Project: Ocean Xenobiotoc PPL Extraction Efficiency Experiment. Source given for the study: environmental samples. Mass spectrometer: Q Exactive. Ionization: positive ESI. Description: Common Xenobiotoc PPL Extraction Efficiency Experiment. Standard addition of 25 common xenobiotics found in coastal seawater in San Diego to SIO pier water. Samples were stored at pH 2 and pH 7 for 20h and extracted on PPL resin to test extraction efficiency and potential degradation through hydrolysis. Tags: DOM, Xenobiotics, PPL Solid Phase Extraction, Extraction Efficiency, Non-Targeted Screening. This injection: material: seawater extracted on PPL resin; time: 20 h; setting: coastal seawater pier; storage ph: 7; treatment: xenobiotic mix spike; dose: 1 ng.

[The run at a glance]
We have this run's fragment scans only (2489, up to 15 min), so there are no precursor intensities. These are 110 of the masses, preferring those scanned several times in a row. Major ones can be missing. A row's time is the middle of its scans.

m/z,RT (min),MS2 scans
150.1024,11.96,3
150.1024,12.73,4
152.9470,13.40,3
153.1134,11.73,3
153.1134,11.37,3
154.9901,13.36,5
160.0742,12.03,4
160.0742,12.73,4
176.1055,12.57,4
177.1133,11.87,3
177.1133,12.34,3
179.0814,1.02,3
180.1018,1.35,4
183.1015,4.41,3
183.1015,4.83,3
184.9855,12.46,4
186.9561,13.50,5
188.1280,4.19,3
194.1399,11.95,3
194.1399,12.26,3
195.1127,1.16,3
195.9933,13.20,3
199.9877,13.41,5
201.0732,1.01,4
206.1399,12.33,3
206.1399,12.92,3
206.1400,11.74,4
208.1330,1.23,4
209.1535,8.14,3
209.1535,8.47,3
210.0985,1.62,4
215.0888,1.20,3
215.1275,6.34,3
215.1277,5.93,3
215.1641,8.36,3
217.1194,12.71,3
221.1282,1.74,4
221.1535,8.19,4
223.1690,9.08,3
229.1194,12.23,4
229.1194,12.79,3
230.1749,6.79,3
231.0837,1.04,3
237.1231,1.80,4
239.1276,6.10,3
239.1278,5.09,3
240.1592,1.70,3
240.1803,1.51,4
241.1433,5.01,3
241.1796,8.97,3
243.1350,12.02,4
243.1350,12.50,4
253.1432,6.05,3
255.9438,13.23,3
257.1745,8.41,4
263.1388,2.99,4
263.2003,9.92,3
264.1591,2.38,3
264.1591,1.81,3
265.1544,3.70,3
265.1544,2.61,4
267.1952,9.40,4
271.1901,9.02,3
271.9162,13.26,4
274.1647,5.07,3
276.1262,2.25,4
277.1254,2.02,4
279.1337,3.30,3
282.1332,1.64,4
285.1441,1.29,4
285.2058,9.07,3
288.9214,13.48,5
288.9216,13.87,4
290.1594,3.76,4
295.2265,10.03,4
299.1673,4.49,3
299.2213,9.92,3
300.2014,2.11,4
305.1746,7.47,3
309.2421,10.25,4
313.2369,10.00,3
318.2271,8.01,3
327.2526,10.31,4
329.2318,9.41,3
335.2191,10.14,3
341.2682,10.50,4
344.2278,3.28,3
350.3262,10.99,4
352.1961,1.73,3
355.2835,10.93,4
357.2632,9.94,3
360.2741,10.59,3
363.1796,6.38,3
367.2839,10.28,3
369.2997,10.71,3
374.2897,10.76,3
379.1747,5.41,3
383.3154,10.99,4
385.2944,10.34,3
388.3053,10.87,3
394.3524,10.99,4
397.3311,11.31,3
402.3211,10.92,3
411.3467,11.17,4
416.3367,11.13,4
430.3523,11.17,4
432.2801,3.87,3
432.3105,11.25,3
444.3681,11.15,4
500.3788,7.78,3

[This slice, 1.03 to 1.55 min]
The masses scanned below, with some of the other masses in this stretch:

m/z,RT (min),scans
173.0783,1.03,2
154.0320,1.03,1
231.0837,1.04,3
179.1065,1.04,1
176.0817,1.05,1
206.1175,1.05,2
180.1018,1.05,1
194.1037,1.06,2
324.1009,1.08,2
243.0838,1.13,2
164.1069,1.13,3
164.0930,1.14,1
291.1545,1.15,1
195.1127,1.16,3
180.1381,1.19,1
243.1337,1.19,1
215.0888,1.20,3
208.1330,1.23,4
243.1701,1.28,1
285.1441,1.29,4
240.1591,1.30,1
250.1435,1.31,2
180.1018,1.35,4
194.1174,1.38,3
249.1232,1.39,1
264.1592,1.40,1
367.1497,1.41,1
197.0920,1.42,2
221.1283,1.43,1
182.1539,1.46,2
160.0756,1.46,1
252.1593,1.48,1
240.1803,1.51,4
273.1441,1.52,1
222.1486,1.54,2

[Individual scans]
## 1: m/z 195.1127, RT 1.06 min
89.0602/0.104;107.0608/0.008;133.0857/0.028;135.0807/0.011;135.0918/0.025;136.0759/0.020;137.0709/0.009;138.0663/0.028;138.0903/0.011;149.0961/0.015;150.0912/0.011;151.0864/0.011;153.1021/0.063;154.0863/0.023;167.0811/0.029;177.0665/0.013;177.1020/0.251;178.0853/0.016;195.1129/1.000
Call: The ion is C10H15N2O2+.
Ranked candidates for C10H14N2O2 [M+H]+:
  13% Laccarin, CC(O)=C1C(O)=NC2C1=NCCC2C
  87% something else
Peak formulas, by exact mass:
  195.1129: precursor
  177.1020: C10H13N2O+
  167.0811: C8H11N2O2+
  154.0863: C8H12NO2+
  153.1021: C8H13N2O+
  151.0864: C8H11N2O+
  150.0912: C9H12NO+
  136.0759: C8H10NO+
  135.0918: C8H11N2+
  135.0807: C9H11O+

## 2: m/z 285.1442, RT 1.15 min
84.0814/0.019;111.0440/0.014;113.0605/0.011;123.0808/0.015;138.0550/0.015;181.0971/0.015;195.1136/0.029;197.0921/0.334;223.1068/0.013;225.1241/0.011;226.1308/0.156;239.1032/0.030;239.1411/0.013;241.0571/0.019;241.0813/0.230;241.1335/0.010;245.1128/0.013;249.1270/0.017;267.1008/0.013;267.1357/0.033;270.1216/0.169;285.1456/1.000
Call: Best structure, with high confidence: Palythene, CC=CNC1=C(OC)C(=NCC(=O)O)CC(O)(CO)C1 (C13H20N2O5, [M+H]+). Likely class: Carboxylic acids and derivatives.
Ranked candidates for C13H20N2O5 [M+H]+:
  96% Palythene, CC=CNC1=C(OC)C(=NCC(=O)O)CC(O)(CO)C1
  4% something else
Peak formulas, by exact mass:
  285.1456: precursor
  270.1216: C12H18N2O5+•
  239.1032: C11H15N2O4+
  226.1308: C11H18N2O3+•
  197.0921: C9H13N2O3+
  195.1136: C10H15N2O2+
  181.0971: C9H13N2O2+
  138.0550: C7H8NO2+
  111.0440: C6H7O2+
  84.0814: C5H10N+

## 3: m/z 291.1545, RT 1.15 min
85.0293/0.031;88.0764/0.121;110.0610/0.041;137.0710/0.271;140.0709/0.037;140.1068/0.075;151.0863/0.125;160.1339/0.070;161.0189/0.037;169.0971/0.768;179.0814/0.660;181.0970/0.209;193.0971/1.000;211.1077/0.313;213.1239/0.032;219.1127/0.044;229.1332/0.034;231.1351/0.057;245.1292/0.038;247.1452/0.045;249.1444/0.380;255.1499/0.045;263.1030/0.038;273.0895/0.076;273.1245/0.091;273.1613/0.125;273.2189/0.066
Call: Ion C12H23N2O6+, likely [M+H]+ of C12H22N2O6; structure open.
Peak formulas, by exact mass:
  249.1444: C10H21N2O5+
  231.1351: C10H19N2O4+
  219.1127: C12H15N2O2+
  211.1077: C10H15N2O3+
  193.0971: C10H13N2O2+
  181.0970: C9H13N2O2+
  179.0814: C9H11N2O2+
  169.0971: C8H13N2O2+
  160.1339: C8H18NO2+
  151.0863: C8H11N2O+
  140.1068: C8H14NO+
  137.0710: C7H9N2O+
  110.0610: C6H8NO+
  88.0764: C4H10NO+

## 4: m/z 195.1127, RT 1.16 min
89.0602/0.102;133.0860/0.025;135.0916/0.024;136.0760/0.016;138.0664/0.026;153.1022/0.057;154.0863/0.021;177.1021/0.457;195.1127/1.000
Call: The ion is C10H15N2O2+.
Ranked candidates for C10H14N2O2 [M+H]+:
  13% Laccarin, CC(O)=C1C(O)=NC2C1=NCCC2C
  87% something else
Peak formulas, by exact mass:
  195.1127: precursor
  177.1021: C10H13N2O+
  154.0863: C8H12NO2+
  153.1022: C8H13N2O+
  135.0916: C8H11N2+

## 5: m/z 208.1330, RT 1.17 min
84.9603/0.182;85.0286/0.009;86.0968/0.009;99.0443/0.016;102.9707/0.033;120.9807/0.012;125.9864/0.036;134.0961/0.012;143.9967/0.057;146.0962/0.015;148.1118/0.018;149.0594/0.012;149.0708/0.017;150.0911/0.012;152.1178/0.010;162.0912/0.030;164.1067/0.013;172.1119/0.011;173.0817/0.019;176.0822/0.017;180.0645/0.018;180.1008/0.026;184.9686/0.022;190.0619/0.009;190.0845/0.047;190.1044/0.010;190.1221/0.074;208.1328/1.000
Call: Ion formula probably C12H18NO2+. The call may need more than this one scan.

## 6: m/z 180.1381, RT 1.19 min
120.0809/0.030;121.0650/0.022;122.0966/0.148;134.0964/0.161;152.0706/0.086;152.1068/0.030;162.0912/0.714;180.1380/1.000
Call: The ion is C11H18NO+.

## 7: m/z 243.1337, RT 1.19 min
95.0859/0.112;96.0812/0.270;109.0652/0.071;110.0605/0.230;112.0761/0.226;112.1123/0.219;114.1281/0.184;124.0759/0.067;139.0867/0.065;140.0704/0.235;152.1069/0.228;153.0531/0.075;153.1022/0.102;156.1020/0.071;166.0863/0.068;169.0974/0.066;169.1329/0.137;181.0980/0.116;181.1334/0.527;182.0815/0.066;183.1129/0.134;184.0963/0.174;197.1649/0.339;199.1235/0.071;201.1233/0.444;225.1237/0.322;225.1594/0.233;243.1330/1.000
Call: The ion is C11H19N2O4+.
Peak formulas, by exact mass:
  243.1330: precursor
  225.1237: C11H17N2O3+
  201.1233: C9H17N2O3+
  184.0963: C9H14NO3+
  183.1129: C9H15N2O2+
  182.0815: C9H12NO3+
  181.1334: C10H17N2O+
  181.0980: C9H13N2O2+
  169.1329: C9H17N2O+
  169.0974: C8H13N2O2+
  166.0863: C9H12NO2+
  156.1020: C8H14NO2+
  153.1022: C8H13N2O+
  152.1069: C9H14NO+
  140.0704: C7H10NO2+
  139.0867: C7H11N2O+
  124.0759: C7H10NO+
  114.1281: C7H16N+
  112.1123: C7H14N+
  112.0761: C6H10NO+
  110.0605: C6H8NO+
  109.0652: C7H9O+
  96.0812: C6H10N+
  95.0859: C7H11+

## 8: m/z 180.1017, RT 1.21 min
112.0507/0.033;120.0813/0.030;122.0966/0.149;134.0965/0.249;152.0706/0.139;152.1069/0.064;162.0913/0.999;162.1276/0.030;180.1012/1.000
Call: Ion C10H14NO2+, likely [M+H]+ of C10H13NO2; structure open.
Ranked candidates for C10H13NO2 [M+H]+:
  9% fusaric acid, CCCCc1ccc(C(=O)O)nc1
  4% 3-(5-ethyl-2-pyridinyl)propanoic acid, CCc1ccc(CCC(=O)O)nc1
  87% something else
Peak formulas, by exact mass:
  180.1012: precursor
  162.0913: C10H12NO+
  152.1069: C9H14NO+
  152.0706: C8H10NO2+
  134.0965: C9H12N+
  122.0966: C8H12N+

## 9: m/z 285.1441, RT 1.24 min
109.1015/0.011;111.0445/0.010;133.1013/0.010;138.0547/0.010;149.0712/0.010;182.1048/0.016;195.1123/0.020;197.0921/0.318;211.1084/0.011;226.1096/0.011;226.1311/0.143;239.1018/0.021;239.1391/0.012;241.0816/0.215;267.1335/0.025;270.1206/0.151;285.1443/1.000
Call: Best structure, with high confidence: Palythene, CC=CNC1=C(OC)C(=NCC(=O)O)CC(O)(CO)C1 (C13H20N2O5, [M+H]+). Likely class: Carboxylic acids and derivatives.
Ranked candidates for C13H20N2O5 [M+H]+:
  96% Palythene, CC=CNC1=C(OC)C(=NCC(=O)O)CC(O)(CO)C1
  4% something else
Peak formulas, by exact mass:
  285.1443: precursor
  270.1206: C12H18N2O5+•
  267.1335: C13H19N2O4+
  241.0816: C10H13N2O5+
  226.1311: C11H18N2O3+•
  197.0921: C9H13N2O3+
  195.1123: C10H15N2O2+

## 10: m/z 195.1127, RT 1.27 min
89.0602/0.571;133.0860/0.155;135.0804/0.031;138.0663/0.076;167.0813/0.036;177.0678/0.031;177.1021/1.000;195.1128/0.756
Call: The ion is C10H15N2O2+.
Ranked candidates for C10H14N2O2 [M+H]+:
  13% Laccarin, CC(O)=C1C(O)=NC2C1=NCCC2C
  87% something else
Peak formulas, by exact mass:
  195.1128: precursor
  177.1021: C10H13N2O+

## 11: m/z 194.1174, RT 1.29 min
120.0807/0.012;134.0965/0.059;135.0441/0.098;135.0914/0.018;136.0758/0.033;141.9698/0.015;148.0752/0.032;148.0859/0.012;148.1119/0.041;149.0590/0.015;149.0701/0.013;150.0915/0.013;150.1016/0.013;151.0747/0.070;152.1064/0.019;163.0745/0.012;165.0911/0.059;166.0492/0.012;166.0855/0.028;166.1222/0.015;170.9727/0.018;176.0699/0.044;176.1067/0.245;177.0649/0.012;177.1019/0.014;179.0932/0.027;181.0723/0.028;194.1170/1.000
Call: The ion is C11H16NO2+.
Peak formulas, by exact mass:
  194.1170: precursor
  176.1067: C11H14NO+
  166.1222: C10H16NO+
  165.0911: C10H13O2+
  152.1064: C9H14NO+
  151.0747: C9H11O2+
  150.0915: C9H12NO+
  148.1119: C10H14N+
  148.0752: C9H10NO+
  136.0758: C8H10NO+
  135.0441: C8H7O2+
  134.0965: C9H12N+
  120.0807: C8H10N+

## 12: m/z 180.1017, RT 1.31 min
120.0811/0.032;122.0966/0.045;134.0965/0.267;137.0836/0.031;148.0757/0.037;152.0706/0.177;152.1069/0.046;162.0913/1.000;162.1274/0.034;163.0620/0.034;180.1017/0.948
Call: Ion C10H14NO2+, likely [M+H]+ of C10H13NO2; structure open.
Ranked candidates for C10H13NO2 [M+H]+:
  9% fusaric acid, CCCCc1ccc(C(=O)O)nc1
  4% 3-(5-ethyl-2-pyridinyl)propanoic acid, CCc1ccc(CCC(=O)O)nc1
  87% something else
Peak formulas, by exact mass:
  180.1017: precursor
  162.0913: C10H12NO+
  152.1069: C9H14NO+
  152.0706: C8H10NO2+
  134.0965: C9H12N+
  122.0966: C8H12N+

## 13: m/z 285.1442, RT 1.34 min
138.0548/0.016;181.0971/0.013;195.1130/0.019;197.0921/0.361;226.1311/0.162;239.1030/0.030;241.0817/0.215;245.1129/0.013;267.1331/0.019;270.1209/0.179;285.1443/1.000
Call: Palythene, C13H20N2O5, [M+H]+, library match (level 2). SMILES CC=CNC1=C(OC)C(=NCC(=O)O)CC(O)(CO)C1 The spectrum does not separate it from CCC=NC1=C(OC)C(=NCC(=O)O)CC(O)(CO)C1.
Peak formulas, by exact mass:
  285.1443: precursor
  270.1209: C12H18N2O5+•
  241.0817: C10H13N2O5+
  239.1030: C11H15N2O4+
  226.1311: C11H18N2O3+•
  197.0921: C9H13N2O3+
  195.1130: C10H15N2O2+
  138.0548: C7H8NO2+

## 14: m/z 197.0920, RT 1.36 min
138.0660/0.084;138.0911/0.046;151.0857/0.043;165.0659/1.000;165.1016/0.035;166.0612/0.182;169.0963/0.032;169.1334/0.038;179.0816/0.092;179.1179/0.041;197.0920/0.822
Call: The ion is C9H13N2O3+. A better scan would help confirm this.
Peak formulas, by exact mass:
  197.0920: precursor
  179.0816: C9H11N2O2+
  165.0659: C8H9N2O2+
  138.0911: C8H12NO+

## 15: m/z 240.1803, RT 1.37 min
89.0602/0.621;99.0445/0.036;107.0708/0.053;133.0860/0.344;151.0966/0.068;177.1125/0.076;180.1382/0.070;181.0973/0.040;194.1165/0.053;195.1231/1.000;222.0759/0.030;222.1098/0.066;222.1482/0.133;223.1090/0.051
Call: Ion C10H26NO5+, likely [M+NH4]+ of C10H22O5; structure open. Likely class: Organooxygen compounds.
Ranked candidates for C10H22O5 [M+NH4]+:
  43% 3,6,9,12-Tetraoxatetradecan-1-ol, CCOCCOCCOCCOCCO
  57% something else
Peak formulas, by exact mass:
  195.1231: C8H19O5+
  177.1125: C8H17O4+
  151.0966: C6H15O4+
  107.0708: C4H11O3+
  89.0602: C4H9O2+

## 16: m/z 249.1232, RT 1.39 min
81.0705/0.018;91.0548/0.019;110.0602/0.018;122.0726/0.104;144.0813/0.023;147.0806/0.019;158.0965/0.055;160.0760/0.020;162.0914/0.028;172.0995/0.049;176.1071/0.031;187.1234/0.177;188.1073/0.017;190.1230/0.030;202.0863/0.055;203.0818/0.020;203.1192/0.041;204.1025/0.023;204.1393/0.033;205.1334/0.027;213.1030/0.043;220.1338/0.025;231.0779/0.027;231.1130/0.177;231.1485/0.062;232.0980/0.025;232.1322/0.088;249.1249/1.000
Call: Ion C13H17N2O3+, likely [M+H]+ of C13H16N2O3; structure open.
Peak formulas, by exact mass:
  249.1249: precursor
  232.0980: C13H14NO3+
  231.1130: C13H15N2O2+
  213.1030: C13H13N2O+
  205.1334: C12H17N2O+
  204.1025: C12H14NO2+
  203.1192: C12H15N2O+
  203.0818: C11H11N2O2+
  202.0863: C12H12NO2+
  190.1230: C12H16NO+
  188.1073: C12H14NO+
  187.1234: C12H15N2+
  176.1071: C11H14NO+
  172.0995: C11H12N2+•
  162.0914: C10H12NO+
  160.0760: C10H10NO+
  158.0965: C11H12N+
  147.0806: C10H11O+
  144.0813: C10H10N+
  122.0726: C8H10O+•
  110.0602: C6H8NO+
  91.0548: C7H7+
  81.0705: C6H9+

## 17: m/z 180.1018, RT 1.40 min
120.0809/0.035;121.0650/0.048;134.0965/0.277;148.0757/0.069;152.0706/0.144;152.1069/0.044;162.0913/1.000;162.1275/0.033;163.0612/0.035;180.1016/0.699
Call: Ion C10H14NO2+, likely [M+H]+ of C10H13NO2; structure open.
Ranked candidates for C10H13NO2 [M+H]+:
  9% fusaric acid, CCCCc1ccc(C(=O)O)nc1
  4% 3-(5-ethyl-2-pyridinyl)propanoic acid, CCc1ccc(CCC(=O)O)nc1
  87% something else
Peak formulas, by exact mass:
  180.1016: precursor
  162.0913: C10H12NO+
  152.1069: C9H14NO+
  152.0706: C8H10NO2+
  148.0757: C9H10NO+
  134.0965: C9H12N+
  121.0650: C8H9O+

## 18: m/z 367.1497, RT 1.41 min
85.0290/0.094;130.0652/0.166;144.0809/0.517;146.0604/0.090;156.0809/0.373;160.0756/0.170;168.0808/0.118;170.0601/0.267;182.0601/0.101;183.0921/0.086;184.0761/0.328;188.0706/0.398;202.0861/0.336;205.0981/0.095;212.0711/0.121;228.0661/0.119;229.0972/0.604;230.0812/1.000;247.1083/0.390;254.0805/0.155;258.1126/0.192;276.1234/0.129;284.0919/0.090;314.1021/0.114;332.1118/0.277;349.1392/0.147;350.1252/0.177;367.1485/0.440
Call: Precursor loses NH3 to 350.1252, H2O to 349.1392. Tentative formulas, best first: C17H23N2O7+, score 0.92. If right, neutral C17H22N2O7, [M+H]+. Assuming C17H23N2O7+: peaks explained: 350.1252 C17H20NO7+, 349.1392 C17H21N2O6+, 314.1021 C17H16NO5+, 284.0919 C16H14NO4+, 276.1234 C15H18NO4+, 258.1126 C15H16NO3+, 247.1083 C13H15N2O3+, 230.0812 C13H12NO3+, 229.0972 C13H13N2O2+, 205.0981 C11H13N2O2+, 202.0861 C12H12NO2+, 188.0706 C11H10NO2+, 184.0761 C12H10NO+, 183.0921 C12H11N2+, 182.0601 C12H8NO+, 170.0601 C11H8NO+, 168.0808 C12H10N+, 160.0756 C10H10NO+, 156.0809 C11H10N+, 146.0604 C9H8NO+, 144.0809 C10H10N+, 130.0652 C9H8N+, 85.0290 C4H5O2+.

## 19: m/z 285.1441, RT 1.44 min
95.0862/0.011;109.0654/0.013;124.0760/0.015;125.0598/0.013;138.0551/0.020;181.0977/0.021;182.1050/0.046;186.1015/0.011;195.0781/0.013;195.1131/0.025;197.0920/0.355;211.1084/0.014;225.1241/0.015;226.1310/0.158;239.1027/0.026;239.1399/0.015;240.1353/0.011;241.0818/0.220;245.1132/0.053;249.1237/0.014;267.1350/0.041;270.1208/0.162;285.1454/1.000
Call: Best structure, with high confidence: Palythene, CC=CNC1=C(OC)C(=NCC(=O)O)CC(O)(CO)C1 (C13H20N2O5, [M+H]+). Likely class: Carboxylic acids and derivatives.
Ranked candidates for C13H20N2O5 [M+H]+:
  95% Palythene, CC=CNC1=C(OC)C(=NCC(=O)O)CC(O)(CO)C1
  5% something else
Peak formulas, by exact mass:
  285.1454: precursor
  270.1208: C12H18N2O5+•
  267.1350: C13H19N2O4+
  245.1132: C10H17N2O5+
  241.0818: C10H13N2O5+
  239.1399: C12H19N2O3+
  239.1027: C11H15N2O4+
  226.1310: C11H18N2O3+•
  225.1241: C11H17N2O3+ from *N=C1CC(O)(CO)CC(NC=CC)=C1OC
  197.0920: C9H13N2O3+
  195.1131: C10H15N2O2+
  182.1050: C9H14N2O2+•
  181.0977: C9H13N2O2+
  138.0551: C7H8NO2+
  124.0760: C7H10NO+

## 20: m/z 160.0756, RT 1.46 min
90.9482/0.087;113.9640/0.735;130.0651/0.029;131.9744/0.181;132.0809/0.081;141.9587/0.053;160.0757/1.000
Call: Ion formula probably C10H10NO+. The call may need more than this one scan.

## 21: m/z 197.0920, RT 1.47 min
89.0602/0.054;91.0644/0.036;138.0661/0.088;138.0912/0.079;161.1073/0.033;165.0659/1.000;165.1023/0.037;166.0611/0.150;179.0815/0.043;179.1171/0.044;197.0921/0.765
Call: The ion is C9H13N2O3+. Possibly formed in the source.
Peak formulas, by exact mass:
  197.0921: precursor
  179.0815: C9H11N2O2+
  165.0659: C8H9N2O2+
  138.0912: C8H12NO+
  89.0602: C4H9O2+

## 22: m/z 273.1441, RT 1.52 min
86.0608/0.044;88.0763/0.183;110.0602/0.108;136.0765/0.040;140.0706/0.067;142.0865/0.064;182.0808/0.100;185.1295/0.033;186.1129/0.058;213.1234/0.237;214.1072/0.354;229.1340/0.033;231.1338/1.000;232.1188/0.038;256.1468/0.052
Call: The ion is C12H21N2O5+.
Peak formulas, by exact mass:
  231.1338: C10H19N2O4+
  214.1072: C10H16NO4+
  213.1234: C10H17N2O3+
  186.1129: C9H16NO3+
  182.0808: C9H12NO3+
  142.0865: C7H12NO2+
  140.0706: C7H10NO2+
  110.0602: C6H8NO+
  88.0763: C4H10NO+
  86.0608: C4H8NO+

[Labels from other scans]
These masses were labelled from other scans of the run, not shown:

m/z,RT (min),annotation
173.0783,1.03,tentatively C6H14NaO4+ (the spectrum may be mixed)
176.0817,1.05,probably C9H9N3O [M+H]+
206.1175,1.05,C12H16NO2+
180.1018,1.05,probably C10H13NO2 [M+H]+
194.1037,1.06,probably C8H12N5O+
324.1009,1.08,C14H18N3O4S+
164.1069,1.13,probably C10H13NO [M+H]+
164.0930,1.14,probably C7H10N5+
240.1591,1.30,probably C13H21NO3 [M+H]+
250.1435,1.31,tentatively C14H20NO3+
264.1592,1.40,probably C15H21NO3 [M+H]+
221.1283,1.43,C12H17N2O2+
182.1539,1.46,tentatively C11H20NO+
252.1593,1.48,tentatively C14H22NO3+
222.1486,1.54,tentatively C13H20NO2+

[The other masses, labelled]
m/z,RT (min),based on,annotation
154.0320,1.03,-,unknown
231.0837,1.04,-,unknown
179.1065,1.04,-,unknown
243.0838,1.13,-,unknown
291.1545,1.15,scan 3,probably C12H22N2O6 [M+H]+
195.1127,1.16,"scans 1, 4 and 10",C10H15N2O2+
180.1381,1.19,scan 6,probably C11H18NO+
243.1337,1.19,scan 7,C11H19N2O4+
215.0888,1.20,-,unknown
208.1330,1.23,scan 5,tentatively C12H18NO2+
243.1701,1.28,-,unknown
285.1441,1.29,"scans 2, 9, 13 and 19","Palythene, C13H20N2O5 [M+H]+"
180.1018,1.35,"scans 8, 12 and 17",probably C10H13NO2 [M+H]+
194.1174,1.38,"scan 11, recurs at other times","C11H16NO2+ (perhaps background, or a peak's tail)"
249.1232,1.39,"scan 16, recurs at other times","probably C13H16N2O3 [M+H]+ (perhaps background, or a peak's tail)"
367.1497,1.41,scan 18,unknown
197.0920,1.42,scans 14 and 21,probably C9H13N2O3+
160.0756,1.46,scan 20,tentatively C10H10NO+
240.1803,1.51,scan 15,probably C10H22O5 [M+NH4]+
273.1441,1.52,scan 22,C12H21N2O5+